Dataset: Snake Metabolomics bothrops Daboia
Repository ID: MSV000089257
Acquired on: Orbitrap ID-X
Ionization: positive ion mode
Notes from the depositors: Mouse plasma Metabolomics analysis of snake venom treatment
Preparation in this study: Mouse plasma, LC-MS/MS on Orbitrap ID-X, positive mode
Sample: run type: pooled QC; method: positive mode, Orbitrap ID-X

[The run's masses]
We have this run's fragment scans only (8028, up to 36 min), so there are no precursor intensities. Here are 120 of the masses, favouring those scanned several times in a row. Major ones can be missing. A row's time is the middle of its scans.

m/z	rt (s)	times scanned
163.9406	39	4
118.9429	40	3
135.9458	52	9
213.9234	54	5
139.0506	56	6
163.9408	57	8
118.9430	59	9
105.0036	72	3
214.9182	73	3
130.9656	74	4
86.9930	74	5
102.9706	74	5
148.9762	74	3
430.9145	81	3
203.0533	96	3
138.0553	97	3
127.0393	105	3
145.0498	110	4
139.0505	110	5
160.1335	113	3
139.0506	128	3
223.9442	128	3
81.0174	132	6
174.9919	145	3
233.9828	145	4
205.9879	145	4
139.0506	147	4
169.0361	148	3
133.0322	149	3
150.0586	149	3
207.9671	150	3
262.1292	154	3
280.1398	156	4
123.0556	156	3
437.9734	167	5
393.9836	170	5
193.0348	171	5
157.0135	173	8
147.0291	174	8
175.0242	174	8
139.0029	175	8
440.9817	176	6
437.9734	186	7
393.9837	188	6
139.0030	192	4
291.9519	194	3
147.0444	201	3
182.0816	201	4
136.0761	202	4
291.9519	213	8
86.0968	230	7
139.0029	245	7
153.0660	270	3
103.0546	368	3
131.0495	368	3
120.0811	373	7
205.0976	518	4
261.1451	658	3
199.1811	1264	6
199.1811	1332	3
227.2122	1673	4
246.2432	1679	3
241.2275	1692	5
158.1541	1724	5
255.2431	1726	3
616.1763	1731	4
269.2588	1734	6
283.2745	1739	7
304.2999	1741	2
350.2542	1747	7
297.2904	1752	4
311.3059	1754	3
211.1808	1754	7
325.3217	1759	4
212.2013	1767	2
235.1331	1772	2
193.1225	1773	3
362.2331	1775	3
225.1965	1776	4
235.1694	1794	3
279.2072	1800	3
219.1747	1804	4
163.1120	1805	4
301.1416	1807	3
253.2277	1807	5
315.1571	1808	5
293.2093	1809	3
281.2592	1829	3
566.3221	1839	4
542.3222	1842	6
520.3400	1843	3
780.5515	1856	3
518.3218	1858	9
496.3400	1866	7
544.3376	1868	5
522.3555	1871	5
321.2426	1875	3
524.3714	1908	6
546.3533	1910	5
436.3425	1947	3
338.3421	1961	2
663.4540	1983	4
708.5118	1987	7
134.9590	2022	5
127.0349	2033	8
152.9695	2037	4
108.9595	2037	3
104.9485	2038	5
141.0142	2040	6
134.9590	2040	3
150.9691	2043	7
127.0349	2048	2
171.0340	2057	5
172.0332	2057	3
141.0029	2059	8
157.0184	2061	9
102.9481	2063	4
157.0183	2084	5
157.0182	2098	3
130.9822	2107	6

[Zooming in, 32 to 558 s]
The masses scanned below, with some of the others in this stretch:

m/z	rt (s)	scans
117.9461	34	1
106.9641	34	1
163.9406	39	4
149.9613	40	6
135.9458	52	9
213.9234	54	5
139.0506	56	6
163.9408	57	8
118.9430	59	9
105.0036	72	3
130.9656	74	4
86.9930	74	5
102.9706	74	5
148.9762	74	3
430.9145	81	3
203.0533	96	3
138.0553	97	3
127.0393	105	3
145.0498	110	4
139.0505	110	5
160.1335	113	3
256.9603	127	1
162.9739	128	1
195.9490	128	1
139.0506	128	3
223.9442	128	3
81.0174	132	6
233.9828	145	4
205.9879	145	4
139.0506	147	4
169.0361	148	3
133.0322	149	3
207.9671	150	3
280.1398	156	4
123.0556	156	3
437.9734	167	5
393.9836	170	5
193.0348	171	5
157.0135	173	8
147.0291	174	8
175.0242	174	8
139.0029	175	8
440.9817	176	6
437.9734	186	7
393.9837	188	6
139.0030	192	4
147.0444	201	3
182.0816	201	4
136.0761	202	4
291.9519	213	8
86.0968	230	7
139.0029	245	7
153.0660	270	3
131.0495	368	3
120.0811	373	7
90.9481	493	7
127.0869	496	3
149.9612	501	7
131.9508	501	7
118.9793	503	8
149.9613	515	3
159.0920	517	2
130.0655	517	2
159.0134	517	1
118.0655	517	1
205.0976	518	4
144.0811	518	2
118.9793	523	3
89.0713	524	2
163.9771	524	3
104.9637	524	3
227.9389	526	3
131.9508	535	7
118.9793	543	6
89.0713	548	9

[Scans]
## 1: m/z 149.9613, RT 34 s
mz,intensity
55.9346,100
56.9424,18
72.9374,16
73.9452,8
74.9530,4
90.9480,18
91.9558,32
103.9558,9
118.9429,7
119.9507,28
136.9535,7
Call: Reads as inorganic or metal-containing ion.

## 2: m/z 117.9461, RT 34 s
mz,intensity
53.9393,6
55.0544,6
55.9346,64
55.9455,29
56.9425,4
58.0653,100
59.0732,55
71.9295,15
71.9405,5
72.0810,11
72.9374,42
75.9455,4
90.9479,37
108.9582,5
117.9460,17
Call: Reads as inorganic or metal-containing ion.

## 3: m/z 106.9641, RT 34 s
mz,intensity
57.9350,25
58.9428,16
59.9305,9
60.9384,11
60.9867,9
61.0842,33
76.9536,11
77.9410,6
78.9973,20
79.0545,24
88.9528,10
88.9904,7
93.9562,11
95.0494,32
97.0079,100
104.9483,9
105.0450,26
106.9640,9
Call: Mass differences fit H2O to 88.9528, CH2O to 76.9536. No formula scored well. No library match.

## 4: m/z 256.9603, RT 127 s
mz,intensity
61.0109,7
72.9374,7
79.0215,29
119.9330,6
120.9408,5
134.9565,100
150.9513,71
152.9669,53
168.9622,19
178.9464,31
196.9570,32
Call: Reads as inorganic or metal-containing ion.

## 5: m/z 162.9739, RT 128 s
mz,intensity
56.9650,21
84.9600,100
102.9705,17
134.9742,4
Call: Reads as inorganic or metal-containing ion.

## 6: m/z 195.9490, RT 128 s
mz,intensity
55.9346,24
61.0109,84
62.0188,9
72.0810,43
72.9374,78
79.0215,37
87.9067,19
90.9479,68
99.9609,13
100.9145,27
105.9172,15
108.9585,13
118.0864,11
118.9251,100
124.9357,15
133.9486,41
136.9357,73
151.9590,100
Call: Reads as inorganic or metal-containing ion.

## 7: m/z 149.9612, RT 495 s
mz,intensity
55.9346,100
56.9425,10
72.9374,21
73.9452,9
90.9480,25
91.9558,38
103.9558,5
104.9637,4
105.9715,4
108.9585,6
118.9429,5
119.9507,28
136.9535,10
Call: Reads as inorganic or metal-containing ion.

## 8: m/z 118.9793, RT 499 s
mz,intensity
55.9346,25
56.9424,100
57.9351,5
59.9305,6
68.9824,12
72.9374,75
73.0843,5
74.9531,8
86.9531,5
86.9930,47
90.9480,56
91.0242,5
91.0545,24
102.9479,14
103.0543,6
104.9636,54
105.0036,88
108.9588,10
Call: Reads as iron adduct ion (FeC2H7O2+).

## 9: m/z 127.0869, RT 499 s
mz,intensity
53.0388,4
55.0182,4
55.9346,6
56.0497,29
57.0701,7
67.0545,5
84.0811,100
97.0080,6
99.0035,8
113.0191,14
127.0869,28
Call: C6H11N2O+; most likely C6H10N2O as [M+H]+. No structure assigned.
Annotated peaks:
- 53.0388 C4H5+ loss of C2H6N2O
- 55.0182 C3H3O+ loss of C3H8N2
- 56.0497 C3H6N+ loss of C3H5NO
- 57.0701 C4H9+ loss of C2H2N2O
- 67.0545 C5H7+ loss of CH4N2O
- 84.0811 C5H10N+ loss of HNCO
- 127.0869 C6H11N2O+ precursor
Possible structures for C6H10N2O [M+H]+ (probability):
- 14% C=CC1NC(=O)NC1C (in silico)
- 11% 4-ethyl-5,6-dihydro-1H-pyrimidin-2-one, CCC1=NC(=O)NCC1
- 6% 5-ethyl-3,4-dihydro-1H-pyrimidin-2-one, CCC1=CNC(=O)NC1
- 4% 5,6-dimethyl-3,4-dihydro-1H-pyrimidin-2-one, CC1=C(C)NC(=O)NC1
- 3% 3,3a,4,5,6,6a-hexahydro-1H-cyclopenta[d]imidazol-2-one, O=C1NC2CCCC2N1
- 62% other

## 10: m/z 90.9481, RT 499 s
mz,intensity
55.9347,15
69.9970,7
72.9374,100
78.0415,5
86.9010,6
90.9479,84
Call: Reads as iron adduct ion (FeH3O2+). This scan alone may not settle the call.

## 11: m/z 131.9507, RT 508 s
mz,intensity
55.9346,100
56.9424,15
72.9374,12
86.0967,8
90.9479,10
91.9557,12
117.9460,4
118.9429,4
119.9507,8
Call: Reads as inorganic or metal-containing ion.

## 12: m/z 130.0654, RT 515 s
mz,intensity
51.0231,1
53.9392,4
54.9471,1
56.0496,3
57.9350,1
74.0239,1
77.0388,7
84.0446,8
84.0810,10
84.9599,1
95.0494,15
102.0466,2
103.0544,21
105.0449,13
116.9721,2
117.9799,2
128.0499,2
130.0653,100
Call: Ion formula C9H8N+; adduct and structure open. Possibly formed in the source.

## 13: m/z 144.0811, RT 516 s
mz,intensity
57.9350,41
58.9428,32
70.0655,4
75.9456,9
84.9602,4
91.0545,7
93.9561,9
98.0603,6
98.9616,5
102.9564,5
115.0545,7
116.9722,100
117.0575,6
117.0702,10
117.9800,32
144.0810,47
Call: Ion formula probably C10H10N+. Possibly formed in the source. Some main peaks are unassigned, so the spectrum may be mixed.

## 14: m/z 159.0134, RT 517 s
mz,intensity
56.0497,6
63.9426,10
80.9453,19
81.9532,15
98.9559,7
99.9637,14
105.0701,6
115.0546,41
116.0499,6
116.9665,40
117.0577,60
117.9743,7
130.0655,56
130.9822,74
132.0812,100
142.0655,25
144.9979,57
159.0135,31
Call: Reads as inorganic or metal-containing ion. This scan alone may not settle the call.

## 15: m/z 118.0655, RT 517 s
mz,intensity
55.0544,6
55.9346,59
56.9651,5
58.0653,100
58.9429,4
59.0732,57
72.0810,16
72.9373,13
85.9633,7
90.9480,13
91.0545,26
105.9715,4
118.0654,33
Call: Ion formula C8H8N+; adduct and structure open.

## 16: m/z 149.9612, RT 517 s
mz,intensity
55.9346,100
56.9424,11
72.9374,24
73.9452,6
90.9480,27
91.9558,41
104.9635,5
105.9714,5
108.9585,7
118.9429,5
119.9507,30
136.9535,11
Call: Reads as inorganic or metal-containing ion.

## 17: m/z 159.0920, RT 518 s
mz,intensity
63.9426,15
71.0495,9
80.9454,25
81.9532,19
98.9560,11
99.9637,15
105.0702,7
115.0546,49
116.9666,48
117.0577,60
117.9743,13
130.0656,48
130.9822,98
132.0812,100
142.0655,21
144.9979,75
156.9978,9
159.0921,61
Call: Ion formula probably C10H11N2+.

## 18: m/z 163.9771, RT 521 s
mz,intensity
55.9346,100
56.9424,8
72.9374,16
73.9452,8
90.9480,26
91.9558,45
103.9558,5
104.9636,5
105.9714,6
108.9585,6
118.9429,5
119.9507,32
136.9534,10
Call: Reads as inorganic or metal-containing ion.

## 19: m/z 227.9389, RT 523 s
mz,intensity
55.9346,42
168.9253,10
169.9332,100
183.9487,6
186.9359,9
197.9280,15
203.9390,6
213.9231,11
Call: Reads as inorganic or metal-containing ion.

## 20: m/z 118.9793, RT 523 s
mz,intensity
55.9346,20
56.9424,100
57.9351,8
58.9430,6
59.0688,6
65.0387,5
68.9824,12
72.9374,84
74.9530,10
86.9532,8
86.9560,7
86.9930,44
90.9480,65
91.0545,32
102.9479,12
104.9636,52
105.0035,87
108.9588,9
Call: Reads as iron adduct ion (FeC2H7O2+).

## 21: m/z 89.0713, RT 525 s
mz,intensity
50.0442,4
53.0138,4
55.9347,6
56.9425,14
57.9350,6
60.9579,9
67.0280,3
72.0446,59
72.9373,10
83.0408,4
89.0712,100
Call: C3H9N2O+; most likely C3H8N2O as [M+H]+. No structure assigned.
Annotated peaks:
- 72.0446 C3H6NO+ loss of NH3
- 89.0712 C3H9N2O+ precursor
Possible structures for C3H8N2O [M+H]+ (probability):
- 15% 1,1-Dimethylurea, CN(C)C(N)=O
- 8% ethylurea, CCNC(N)=O
- 6% alaninamide, CC(N)C(N)=O
- 5% beta-alaninamide, NCCC(N)=O
- 66% other

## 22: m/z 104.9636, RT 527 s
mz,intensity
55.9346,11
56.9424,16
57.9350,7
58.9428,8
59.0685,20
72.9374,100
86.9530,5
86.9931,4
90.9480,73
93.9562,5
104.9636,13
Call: Reads as inorganic or metal-containing ion.

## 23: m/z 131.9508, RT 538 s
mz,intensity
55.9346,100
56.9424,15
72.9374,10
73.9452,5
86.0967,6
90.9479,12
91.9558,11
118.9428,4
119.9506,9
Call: Reads as inorganic or metal-containing ion.

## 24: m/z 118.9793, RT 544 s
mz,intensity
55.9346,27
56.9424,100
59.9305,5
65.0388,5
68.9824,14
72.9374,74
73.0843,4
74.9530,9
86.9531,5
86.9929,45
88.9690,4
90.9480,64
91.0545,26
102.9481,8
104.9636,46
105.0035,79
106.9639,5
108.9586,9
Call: Reads as iron adduct ion (FeC2H7O2+).

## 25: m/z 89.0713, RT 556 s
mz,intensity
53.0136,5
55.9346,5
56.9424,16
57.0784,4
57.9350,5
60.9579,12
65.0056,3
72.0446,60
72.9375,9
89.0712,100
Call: C3H9N2O+; most likely C3H8N2O as [M+H]+. No structure assigned.
Annotated peaks:
- 72.0446 C3H6NO+ loss of NH3
- 89.0712 C3H9N2O+ precursor
Possible structures for C3H8N2O [M+H]+ (probability):
- 15% 1,1-Dimethylurea, CN(C)C(N)=O
- 8% ethylurea, CCNC(N)=O
- 6% alaninamide, CC(N)C(N)=O
- 5% beta-alaninamide, NCCC(N)=O
- 66% other

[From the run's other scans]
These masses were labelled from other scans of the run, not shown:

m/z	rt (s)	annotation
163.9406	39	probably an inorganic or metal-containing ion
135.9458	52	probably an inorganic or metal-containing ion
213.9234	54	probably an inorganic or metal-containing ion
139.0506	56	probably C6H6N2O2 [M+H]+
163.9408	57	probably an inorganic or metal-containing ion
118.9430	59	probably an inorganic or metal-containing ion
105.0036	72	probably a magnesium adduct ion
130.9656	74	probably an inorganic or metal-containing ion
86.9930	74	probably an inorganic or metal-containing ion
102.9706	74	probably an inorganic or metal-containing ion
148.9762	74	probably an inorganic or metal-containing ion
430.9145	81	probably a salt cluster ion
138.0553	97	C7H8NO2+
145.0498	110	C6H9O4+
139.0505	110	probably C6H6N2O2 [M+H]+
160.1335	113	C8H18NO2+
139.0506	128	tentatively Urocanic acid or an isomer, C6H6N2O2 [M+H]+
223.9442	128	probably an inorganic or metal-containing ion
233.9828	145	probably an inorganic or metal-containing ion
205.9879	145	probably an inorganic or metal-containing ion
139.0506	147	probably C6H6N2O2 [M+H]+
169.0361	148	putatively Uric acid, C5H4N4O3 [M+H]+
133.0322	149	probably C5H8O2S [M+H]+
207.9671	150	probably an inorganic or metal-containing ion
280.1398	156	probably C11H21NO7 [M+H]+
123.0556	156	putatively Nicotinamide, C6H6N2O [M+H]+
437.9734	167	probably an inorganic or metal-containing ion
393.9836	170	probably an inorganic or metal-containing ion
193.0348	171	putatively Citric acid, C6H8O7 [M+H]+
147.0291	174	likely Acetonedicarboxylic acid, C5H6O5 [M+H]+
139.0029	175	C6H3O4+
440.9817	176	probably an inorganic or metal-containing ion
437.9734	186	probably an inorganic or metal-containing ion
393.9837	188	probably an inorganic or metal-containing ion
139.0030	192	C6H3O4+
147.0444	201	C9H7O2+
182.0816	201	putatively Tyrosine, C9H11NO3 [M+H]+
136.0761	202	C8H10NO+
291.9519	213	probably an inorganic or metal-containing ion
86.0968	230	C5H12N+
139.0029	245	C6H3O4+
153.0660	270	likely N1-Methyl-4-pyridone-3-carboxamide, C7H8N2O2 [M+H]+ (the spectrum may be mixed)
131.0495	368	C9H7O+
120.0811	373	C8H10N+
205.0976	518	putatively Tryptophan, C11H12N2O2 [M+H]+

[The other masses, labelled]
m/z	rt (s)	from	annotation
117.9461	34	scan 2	probably an inorganic or metal-containing ion
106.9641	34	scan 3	unassigned
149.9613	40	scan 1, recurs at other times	probably an inorganic or metal-containing ion (perhaps background, or a peak's tail)
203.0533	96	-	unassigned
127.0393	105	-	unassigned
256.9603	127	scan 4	probably an inorganic or metal-containing ion
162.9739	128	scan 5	probably an inorganic or metal-containing ion
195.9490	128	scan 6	probably an inorganic or metal-containing ion
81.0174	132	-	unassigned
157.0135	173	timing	probably [M+H-2H2O]+ of the molecule that gives 193.0348 (putatively Citric acid)
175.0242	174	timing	probably [M+H-H2O]+ of the molecule that gives 193.0348 (putatively Citric acid)
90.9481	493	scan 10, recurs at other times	probably an iron adduct ion (perhaps background, or a peak's tail)
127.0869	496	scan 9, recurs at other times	probably C6H10N2O [M+H]+ (perhaps background, or a peak's tail)
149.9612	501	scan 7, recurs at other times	probably an inorganic or metal-containing ion (perhaps background, or a peak's tail)
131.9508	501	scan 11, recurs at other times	probably an inorganic or metal-containing ion (perhaps background, or a peak's tail)
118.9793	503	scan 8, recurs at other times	probably an iron adduct ion (perhaps background, or a peak's tail)
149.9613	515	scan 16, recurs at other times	probably an inorganic or metal-containing ion (perhaps background, or a peak's tail)
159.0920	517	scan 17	tentatively C10H11N2+
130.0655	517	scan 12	probably C9H8N+
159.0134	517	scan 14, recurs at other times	probably an inorganic or metal-containing ion (perhaps background, or a peak's tail)
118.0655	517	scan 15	probably C8H8N+
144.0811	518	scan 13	tentatively C10H10N+ (the spectrum may be mixed)
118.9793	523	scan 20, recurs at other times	probably an iron adduct ion (perhaps background, or a peak's tail)
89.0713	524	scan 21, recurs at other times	probably C3H8N2O [M+H]+ (perhaps background, or a peak's tail)
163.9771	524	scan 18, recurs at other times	probably an inorganic or metal-containing ion (perhaps background, or a peak's tail)
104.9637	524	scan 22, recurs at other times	probably an inorganic or metal-containing ion (perhaps background, or a peak's tail)
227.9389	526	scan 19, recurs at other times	probably an inorganic or metal-containing ion (perhaps background, or a peak's tail)
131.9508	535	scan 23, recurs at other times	probably an inorganic or metal-containing ion (perhaps background, or a peak's tail)
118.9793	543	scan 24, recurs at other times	probably an iron adduct ion (perhaps background, or a peak's tail)
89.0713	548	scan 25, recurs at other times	probably C3H8N2O [M+H]+ (perhaps background, or a peak's tail)

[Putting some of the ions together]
- At 171 s, 3 masses probably come from one molecule, putatively Citric acid (C6H8O7): 193.0348 [M+H]+, 175.0242 [M+H-H2O]+ and 157.0135 [M+H-2H2O]+.